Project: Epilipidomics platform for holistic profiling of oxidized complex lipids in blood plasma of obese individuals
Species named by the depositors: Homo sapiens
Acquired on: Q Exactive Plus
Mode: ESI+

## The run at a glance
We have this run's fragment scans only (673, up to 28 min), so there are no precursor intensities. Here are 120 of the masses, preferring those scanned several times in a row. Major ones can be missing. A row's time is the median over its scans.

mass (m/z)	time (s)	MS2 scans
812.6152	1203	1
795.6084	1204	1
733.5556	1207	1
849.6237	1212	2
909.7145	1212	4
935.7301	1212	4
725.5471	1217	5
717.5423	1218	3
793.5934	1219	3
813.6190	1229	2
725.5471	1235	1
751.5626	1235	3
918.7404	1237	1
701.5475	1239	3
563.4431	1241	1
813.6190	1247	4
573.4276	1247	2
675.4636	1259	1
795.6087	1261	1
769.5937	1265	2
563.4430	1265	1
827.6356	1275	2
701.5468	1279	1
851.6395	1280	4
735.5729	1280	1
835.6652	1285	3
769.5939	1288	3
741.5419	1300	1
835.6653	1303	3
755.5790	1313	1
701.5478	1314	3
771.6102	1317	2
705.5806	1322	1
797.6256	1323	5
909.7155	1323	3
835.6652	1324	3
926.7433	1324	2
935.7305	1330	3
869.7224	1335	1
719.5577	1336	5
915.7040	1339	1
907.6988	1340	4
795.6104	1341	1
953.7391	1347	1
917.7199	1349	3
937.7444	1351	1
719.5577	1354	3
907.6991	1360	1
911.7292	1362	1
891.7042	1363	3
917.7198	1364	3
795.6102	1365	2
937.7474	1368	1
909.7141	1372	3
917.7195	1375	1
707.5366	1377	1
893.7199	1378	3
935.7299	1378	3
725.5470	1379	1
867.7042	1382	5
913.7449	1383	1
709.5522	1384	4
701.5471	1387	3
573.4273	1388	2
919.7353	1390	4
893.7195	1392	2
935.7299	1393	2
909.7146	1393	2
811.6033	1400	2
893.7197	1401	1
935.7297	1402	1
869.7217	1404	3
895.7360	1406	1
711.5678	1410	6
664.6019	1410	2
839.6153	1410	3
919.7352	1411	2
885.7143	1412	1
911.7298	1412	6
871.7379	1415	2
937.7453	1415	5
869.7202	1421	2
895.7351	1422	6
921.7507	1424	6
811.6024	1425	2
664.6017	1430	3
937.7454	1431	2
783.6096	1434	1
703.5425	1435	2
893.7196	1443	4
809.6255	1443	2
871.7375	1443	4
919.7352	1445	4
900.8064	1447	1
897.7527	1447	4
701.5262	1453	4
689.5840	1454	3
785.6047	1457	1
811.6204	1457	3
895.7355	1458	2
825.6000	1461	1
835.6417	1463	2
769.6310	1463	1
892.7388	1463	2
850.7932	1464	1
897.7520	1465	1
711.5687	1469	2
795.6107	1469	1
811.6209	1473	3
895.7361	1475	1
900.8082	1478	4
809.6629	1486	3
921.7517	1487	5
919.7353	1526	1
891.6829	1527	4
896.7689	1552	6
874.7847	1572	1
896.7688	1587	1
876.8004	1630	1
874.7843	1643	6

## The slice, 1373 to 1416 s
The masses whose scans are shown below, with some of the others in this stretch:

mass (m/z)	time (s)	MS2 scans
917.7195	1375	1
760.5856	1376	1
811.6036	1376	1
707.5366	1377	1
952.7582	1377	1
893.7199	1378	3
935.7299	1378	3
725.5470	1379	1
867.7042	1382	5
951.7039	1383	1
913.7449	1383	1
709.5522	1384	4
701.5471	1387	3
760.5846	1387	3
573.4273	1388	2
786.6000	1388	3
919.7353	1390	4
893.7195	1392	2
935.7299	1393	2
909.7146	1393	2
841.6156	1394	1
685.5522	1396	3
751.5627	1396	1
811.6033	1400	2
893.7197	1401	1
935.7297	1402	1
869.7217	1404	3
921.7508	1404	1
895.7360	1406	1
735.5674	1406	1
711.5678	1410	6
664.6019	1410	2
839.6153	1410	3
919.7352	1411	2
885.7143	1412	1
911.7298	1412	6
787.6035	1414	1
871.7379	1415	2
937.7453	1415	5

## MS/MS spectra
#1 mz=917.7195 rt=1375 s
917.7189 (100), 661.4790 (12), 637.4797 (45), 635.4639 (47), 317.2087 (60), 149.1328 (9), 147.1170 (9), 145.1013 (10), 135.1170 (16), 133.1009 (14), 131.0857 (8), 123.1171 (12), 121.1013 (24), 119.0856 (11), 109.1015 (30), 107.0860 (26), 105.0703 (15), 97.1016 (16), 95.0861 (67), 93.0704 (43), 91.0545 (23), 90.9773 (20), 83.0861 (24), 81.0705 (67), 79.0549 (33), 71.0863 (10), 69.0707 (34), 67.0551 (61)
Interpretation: Tentative composition C57H98NaO7+.
Peak assignments: m/z 67.0551 C5H7+; m/z 69.0707 C5H9+; m/z 71.0863 C5H11+; m/z 79.0549 C6H7+; m/z 81.0705 C6H9+; m/z 83.0861 C6H11+; m/z 91.0545 C7H7+; m/z 93.0704 C7H9+; m/z 95.0861 C7H11+; m/z 97.1016 C7H13+; m/z 105.0703 C8H9+; m/z 107.0860 C8H11+; m/z 109.1015 C8H13+; m/z 119.0856 C9H11+; m/z 131.0857 C10H11+; m/z 145.1013 C11H13+; m/z 917.7189 precursor

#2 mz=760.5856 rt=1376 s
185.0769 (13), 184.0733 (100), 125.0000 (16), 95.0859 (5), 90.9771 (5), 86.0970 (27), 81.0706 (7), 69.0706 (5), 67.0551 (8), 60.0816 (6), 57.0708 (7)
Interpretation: phosphatidylcholine; PC 34:1; C42H82NO8P; [M+H]+.
Peak assignments: m/z 57.0708 C4H9+; m/z 60.0816 C3H10N+; m/z 67.0551 C5H7+; m/z 69.0706 C5H9+; m/z 81.0706 C6H9+; m/z 86.0970 C5H12N+; m/z 95.0859 C7H11+

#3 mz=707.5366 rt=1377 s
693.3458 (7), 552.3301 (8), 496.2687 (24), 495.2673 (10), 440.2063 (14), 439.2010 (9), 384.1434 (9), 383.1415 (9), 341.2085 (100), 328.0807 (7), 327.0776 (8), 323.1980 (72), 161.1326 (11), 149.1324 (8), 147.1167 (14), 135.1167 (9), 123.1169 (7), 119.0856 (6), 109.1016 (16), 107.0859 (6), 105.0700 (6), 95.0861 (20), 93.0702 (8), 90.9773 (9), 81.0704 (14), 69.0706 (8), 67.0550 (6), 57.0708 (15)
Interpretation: Low-mass fragments fit 161.1326 C12H17+, 119.0856 C9H11+, 109.1016 C8H13+, 107.0859 C8H11+, 105.0700 C8H9+, 95.0861 C7H11+, 93.0702 C7H9+, 81.0704 C6H9+, 69.0706 C5H9+, 67.0550 C5H7+.

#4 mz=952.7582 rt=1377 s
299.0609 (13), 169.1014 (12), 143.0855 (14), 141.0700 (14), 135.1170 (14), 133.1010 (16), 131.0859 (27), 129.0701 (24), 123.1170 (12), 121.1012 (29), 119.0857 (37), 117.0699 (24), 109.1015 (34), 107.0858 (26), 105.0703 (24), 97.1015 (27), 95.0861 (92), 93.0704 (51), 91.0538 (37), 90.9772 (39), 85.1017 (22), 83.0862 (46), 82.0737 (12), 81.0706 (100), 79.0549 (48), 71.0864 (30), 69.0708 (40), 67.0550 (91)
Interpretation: Tentative composition C57H103NNaO8+. This ion alone may not settle the call.
Peak assignments: m/z 67.0550 C5H7+; m/z 69.0708 C5H9+; m/z 71.0864 C5H11+; m/z 79.0549 C6H7+; m/z 81.0706 C6H9+; m/z 83.0862 C6H11+; m/z 85.1017 C6H13+; m/z 91.0538 C7H7+; m/z 93.0704 C7H9+; m/z 95.0861 C7H11+; m/z 97.1015 C7H13+; m/z 105.0703 C8H9+; m/z 107.0858 C8H11+; m/z 109.1015 C8H13+; m/z 117.0699 C9H9+; m/z 119.0857 C9H11+; m/z 129.0701 C10H9+; m/z 131.0859 C10H11+; m/z 141.0700 C11H9+; m/z 143.0855 C11H11+; m/z 169.1014 C13H13+

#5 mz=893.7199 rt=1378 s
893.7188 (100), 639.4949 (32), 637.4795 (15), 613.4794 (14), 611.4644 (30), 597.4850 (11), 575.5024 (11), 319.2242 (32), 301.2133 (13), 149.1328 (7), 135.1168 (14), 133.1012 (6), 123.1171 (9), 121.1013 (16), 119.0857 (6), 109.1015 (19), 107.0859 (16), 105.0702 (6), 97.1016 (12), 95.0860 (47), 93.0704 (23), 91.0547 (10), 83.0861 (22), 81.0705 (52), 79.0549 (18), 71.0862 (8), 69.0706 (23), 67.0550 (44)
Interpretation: Tentative composition C55H98NaO7+.
Peak assignments: m/z 67.0550 C5H7+; m/z 69.0706 C5H9+; m/z 71.0862 C5H11+; m/z 79.0549 C6H7+; m/z 81.0705 C6H9+; m/z 83.0861 C6H11+; m/z 91.0547 C7H7+; m/z 93.0704 C7H9+; m/z 95.0860 C7H11+; m/z 97.1016 C7H13+; m/z 105.0702 C8H9+; m/z 107.0859 C8H11+; m/z 109.1015 C8H13+; m/z 119.0857 C9H11+; m/z 575.5024 C35H68NaO4+; m/z 893.7188 precursor

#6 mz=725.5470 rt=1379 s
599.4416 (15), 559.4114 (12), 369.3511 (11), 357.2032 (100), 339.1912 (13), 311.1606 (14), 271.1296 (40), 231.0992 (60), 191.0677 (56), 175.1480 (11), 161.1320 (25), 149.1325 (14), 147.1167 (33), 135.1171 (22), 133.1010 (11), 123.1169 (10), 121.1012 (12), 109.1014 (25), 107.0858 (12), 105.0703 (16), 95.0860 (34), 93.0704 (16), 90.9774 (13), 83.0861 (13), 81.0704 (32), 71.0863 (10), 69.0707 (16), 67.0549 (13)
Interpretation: Low-mass fragments fit 109.1014 C8H13+, 107.0858 C8H11+, 105.0703 C8H9+, 95.0860 C7H11+, 93.0704 C7H9+, 83.0861 C6H11+, 81.0704 C6H9+, 71.0863 C5H11+, 69.0707 C5H9+, 67.0549 C5H7+.

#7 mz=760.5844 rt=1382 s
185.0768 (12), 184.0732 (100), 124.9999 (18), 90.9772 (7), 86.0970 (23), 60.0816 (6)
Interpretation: phosphatidylcholine; PC 34:1; C42H82NO8P; [M+H]+.
Peak assignments: m/z 60.0816 C3H10N+; m/z 86.0970 C5H12N+

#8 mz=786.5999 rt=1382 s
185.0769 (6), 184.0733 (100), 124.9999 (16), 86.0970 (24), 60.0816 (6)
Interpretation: phosphatidylcholine; PC 36:2; C44H84NO8P; [M+H]+.
Peak assignments: m/z 60.0816 C3H10N+; m/z 86.0970 C5H12N+

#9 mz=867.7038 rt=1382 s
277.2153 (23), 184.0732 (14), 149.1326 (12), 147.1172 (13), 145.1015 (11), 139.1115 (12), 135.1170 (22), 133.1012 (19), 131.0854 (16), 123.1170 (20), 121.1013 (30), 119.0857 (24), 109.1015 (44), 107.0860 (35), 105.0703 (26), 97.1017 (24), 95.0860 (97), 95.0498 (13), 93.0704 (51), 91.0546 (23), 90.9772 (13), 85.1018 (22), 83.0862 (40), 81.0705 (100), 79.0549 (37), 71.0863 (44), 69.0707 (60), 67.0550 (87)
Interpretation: Tentative composition C53H96NaO7+.
Peak assignments: m/z 67.0550 C5H7+; m/z 69.0707 C5H9+; m/z 71.0863 C5H11+; m/z 79.0549 C6H7+; m/z 81.0705 C6H9+; m/z 83.0862 C6H11+; m/z 85.1018 C6H13+; m/z 91.0546 C7H7+; m/z 93.0704 C7H9+; m/z 95.0498 C6H7O+; m/z 95.0860 C7H11+; m/z 97.1017 C7H13+; m/z 105.0703 C8H9+; m/z 107.0860 C8H11+; m/z 109.1015 C8H13+; m/z 119.0857 C9H11+; m/z 131.0854 C10H11+; m/z 139.1115 C9H15O+; m/z 145.1015 C11H13+; m/z 277.2153 C16H30NaO2+

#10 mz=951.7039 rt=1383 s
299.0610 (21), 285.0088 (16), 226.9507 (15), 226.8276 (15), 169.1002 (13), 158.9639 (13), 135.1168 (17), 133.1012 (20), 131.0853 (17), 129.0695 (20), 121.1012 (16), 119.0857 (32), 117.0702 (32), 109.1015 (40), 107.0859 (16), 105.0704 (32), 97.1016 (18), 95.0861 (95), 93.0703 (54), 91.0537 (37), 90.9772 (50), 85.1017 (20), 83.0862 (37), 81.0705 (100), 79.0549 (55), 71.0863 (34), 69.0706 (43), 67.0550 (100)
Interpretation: Low-mass fragments fit 119.0857 C9H11+, 117.0702 C9H9+, 109.1015 C8H13+, 107.0859 C8H11+, 105.0704 C8H9+, 97.1016 C7H13+, 95.0861 C7H11+, 93.0703 C7H9+, 85.1017 C6H13+, 83.0862 C6H11+, 81.0705 C6H9+, 79.0549 C6H7+, 71.0863 C5H11+, 69.0706 C5H9+, 67.0550 C5H7+.

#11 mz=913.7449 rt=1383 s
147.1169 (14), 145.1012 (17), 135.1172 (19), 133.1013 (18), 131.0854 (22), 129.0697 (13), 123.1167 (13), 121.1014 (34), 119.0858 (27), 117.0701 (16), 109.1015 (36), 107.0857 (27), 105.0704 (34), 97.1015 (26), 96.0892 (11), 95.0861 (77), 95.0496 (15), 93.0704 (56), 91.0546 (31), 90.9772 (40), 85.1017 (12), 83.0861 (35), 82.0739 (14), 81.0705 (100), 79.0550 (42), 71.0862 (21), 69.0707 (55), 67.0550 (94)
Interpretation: Tentative composition C57H101O8+.
Peak assignments: m/z 67.0550 C5H7+; m/z 69.0707 C5H9+; m/z 71.0862 C5H11+; m/z 79.0550 C6H7+; m/z 81.0705 C6H9+; m/z 83.0861 C6H11+; m/z 85.1017 C6H13+; m/z 91.0546 C7H7+; m/z 93.0704 C7H9+; m/z 95.0496 C6H7O+; m/z 95.0861 C7H11+; m/z 97.1015 C7H13+; m/z 105.0704 C8H9+; m/z 107.0857 C8H11+; m/z 109.1015 C8H13+; m/z 117.0701 C9H9+; m/z 119.0858 C9H11+; m/z 129.0697 C10H9+; m/z 131.0854 C10H11+; m/z 145.1012 C11H13+

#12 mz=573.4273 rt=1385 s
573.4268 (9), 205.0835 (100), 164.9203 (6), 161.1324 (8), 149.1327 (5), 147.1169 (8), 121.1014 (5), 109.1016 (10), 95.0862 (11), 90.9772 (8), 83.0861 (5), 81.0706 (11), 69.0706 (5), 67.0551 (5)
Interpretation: Likely formula C37H58O3 ([M+Na]+, ion C37H58NaO3+).
Peak assignments: m/z 67.0551 C5H7+; m/z 69.0706 C5H9+; m/z 81.0706 C6H9+; m/z 83.0861 C6H11+; m/z 95.0862 C7H11+; m/z 109.1016 C8H13+; m/z 161.1324 C12H17+; m/z 205.0835 C10H14NaO3+; m/z 573.4268 precursor

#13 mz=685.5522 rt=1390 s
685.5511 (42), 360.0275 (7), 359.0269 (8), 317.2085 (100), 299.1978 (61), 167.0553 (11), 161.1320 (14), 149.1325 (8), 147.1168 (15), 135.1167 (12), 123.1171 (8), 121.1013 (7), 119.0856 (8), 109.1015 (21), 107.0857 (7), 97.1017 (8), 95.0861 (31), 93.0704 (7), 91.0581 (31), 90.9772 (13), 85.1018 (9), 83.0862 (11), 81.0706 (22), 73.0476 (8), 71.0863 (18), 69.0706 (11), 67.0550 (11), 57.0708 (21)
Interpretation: Tentative composition C45H74NaO3+.

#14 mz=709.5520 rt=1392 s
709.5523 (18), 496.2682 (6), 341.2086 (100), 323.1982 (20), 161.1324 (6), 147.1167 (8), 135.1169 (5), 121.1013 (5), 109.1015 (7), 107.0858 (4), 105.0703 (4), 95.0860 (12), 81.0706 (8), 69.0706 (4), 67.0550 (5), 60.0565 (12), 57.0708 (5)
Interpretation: Low-mass fragments fit 109.1015 C8H13+, 95.0860 C7H11+, 81.0706 C6H9+.

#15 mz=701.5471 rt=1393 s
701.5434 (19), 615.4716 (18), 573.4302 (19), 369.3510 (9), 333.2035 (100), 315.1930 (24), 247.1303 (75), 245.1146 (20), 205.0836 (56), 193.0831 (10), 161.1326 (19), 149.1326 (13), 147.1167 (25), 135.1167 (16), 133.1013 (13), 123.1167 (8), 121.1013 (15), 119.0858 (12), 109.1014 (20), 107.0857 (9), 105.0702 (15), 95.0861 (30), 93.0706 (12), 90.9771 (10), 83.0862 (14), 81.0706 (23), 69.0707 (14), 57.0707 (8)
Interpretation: Likely formula C45H74O4 ([M+Na]+, ion C45H74NaO4+). This ion alone may not settle the call.
Peak assignments: m/z 57.0707 C4H9+; m/z 69.0707 C5H9+; m/z 81.0706 C6H9+; m/z 83.0862 C6H11+; m/z 93.0706 C7H9+; m/z 95.0861 C7H11+; m/z 105.0702 C8H9+; m/z 107.0857 C8H11+; m/z 109.1014 C8H13+; m/z 119.0858 C9H11+; m/z 161.1326 C12H17+; m/z 205.0836 C10H14NaO3+; m/z 573.4302 C37H58NaO3+; m/z 701.5434 precursor

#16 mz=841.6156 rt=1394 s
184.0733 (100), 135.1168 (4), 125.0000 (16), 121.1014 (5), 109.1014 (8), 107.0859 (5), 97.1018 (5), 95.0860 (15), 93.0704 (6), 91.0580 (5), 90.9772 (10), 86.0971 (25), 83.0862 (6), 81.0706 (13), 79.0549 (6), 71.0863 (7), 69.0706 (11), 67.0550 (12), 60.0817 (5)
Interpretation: Low-mass fragments fit 109.1014 C8H13+, 97.1018 C7H13+, 95.0860 C7H11+, 93.0704 C7H9+, 86.0971 C5H12N+, 83.0862 C6H11+, 81.0706 C6H9+, 79.0549 C6H7+, 69.0706 C5H9+, 67.0550 C5H7+.

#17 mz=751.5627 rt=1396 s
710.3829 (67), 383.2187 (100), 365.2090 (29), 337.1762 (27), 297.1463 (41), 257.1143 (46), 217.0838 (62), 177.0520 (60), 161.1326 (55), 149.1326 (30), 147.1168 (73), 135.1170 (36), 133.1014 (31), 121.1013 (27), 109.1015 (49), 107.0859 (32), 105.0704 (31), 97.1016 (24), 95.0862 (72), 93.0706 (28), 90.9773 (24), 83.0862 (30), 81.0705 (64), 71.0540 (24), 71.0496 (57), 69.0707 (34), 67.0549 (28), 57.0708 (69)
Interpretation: Low-mass fragments fit 161.1326 C12H17+, 109.1015 C8H13+, 107.0859 C8H11+, 105.0704 C8H9+, 97.1016 C7H13+, 95.0862 C7H11+, 93.0706 C7H9+, 83.0862 C6H11+, 81.0705 C6H9+, 71.0496 C4H7O+, 67.0549 C5H7+.

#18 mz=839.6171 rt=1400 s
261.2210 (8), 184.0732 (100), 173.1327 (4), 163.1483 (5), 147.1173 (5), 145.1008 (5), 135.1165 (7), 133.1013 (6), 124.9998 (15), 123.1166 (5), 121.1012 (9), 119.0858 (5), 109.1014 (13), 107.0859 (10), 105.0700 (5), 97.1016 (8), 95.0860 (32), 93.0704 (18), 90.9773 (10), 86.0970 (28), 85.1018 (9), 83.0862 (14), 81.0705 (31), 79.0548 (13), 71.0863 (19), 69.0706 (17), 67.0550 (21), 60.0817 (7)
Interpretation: Low-mass fragments fit 163.1483 C12H19+, 119.0858 C9H11+, 109.1014 C8H13+, 107.0859 C8H11+, 105.0700 C8H9+, 97.1016 C7H13+, 95.0860 C7H11+, 93.0704 C7H9+, 86.0970 C5H12N+, 85.1018 C6H13+, 83.0862 C6H11+, 81.0705 C6H9+, 79.0548 C6H7+, 71.0863 C5H11+, 69.0706 C5H9+, 67.0550 C5H7+.

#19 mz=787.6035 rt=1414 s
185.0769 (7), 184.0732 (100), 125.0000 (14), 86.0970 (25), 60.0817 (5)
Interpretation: Ion formula C44H85NO8P+; adduct and structure open. What was isolated is the M+1 isotope of that ion.

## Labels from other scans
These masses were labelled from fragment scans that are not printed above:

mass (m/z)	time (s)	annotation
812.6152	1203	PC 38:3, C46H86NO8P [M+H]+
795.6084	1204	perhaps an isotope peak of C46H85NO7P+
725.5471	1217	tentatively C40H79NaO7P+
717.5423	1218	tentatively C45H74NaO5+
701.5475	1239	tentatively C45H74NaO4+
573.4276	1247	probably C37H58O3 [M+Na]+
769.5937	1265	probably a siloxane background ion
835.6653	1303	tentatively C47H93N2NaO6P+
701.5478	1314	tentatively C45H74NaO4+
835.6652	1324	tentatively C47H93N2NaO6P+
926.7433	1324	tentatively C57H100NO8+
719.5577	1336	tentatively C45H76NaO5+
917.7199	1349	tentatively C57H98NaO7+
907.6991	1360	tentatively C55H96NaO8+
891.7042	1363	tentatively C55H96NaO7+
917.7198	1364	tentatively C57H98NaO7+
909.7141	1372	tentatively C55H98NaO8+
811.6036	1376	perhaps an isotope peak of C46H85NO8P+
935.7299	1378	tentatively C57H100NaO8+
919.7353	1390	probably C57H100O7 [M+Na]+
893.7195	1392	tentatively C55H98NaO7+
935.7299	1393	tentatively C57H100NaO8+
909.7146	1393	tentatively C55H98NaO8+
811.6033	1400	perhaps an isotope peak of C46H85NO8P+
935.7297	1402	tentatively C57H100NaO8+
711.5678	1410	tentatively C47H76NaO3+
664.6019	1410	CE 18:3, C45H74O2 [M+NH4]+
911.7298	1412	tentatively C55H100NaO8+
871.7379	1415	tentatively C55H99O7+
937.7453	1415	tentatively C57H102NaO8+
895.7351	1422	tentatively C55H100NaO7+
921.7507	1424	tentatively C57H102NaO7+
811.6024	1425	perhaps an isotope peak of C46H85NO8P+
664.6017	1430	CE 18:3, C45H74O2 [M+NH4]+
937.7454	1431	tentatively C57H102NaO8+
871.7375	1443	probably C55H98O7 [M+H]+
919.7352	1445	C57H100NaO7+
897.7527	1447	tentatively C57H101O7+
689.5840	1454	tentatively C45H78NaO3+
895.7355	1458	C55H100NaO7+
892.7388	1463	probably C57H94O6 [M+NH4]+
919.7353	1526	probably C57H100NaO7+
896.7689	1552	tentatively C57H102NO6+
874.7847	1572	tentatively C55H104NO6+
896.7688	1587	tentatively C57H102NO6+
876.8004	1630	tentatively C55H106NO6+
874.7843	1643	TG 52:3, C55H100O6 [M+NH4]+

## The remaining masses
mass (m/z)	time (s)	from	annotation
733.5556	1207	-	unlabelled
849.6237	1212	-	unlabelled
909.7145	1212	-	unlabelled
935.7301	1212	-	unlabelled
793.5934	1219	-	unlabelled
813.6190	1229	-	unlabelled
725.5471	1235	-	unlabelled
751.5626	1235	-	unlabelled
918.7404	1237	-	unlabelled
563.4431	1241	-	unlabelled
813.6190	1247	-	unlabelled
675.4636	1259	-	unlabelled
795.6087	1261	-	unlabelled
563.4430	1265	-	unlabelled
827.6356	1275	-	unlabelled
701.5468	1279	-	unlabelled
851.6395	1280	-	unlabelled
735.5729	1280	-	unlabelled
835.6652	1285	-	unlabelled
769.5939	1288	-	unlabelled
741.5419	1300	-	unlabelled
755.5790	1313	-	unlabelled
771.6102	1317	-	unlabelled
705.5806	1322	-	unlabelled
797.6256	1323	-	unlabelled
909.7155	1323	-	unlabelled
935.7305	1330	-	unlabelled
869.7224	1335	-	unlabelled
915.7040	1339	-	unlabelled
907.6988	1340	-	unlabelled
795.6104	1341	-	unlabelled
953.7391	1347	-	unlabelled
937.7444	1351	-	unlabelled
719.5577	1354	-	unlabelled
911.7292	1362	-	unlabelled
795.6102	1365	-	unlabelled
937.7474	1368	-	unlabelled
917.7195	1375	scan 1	tentatively C57H98NaO7+
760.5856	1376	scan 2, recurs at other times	PC 34:1, C42H82NO8P [M+H]+ (perhaps background, or a peak's tail)
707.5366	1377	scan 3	unlabelled
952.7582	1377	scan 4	tentatively C57H103NNaO8+
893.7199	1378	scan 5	tentatively C55H98NaO7+
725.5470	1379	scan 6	unlabelled
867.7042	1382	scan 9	tentatively C53H96NaO7+
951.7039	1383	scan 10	unlabelled
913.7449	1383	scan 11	tentatively C57H101O8+
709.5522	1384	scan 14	unlabelled
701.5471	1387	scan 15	probably C45H74O4 [M+Na]+
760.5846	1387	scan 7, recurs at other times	PC 34:1, C42H82NO8P [M+H]+ (perhaps background, or a peak's tail)
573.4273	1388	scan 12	probably C37H58O3 [M+Na]+
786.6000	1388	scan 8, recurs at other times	PC 36:2, C44H84NO8P [M+H]+ (perhaps background, or a peak's tail)
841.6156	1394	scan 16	unlabelled
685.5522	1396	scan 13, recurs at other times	tentatively C45H74NaO3+ (perhaps background, or a peak's tail)
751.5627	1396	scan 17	unlabelled
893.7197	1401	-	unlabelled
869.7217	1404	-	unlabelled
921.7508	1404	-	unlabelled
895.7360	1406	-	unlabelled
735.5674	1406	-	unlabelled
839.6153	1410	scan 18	unlabelled
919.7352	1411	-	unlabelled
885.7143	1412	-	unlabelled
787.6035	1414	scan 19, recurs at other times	perhaps an isotope peak of C44H85NO8P+ (perhaps background, or a peak's tail)
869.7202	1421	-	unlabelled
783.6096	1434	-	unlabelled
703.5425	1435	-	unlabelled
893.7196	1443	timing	probably [M+Na]+ of the molecule that gives 871.7375 (C55H98O7)
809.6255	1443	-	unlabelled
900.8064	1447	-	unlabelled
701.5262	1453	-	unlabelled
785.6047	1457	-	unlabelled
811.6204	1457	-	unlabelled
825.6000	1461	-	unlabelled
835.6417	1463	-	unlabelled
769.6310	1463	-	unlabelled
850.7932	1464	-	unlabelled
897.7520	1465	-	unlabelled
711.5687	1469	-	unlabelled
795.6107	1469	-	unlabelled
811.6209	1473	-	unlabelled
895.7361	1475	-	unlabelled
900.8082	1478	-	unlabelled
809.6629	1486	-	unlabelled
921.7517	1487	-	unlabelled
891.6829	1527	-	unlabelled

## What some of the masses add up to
- At 1443 s, 2 masses probably come from one molecule, C55H98O7: 871.7375 [M+H]+ and 893.7196 [M+Na]+.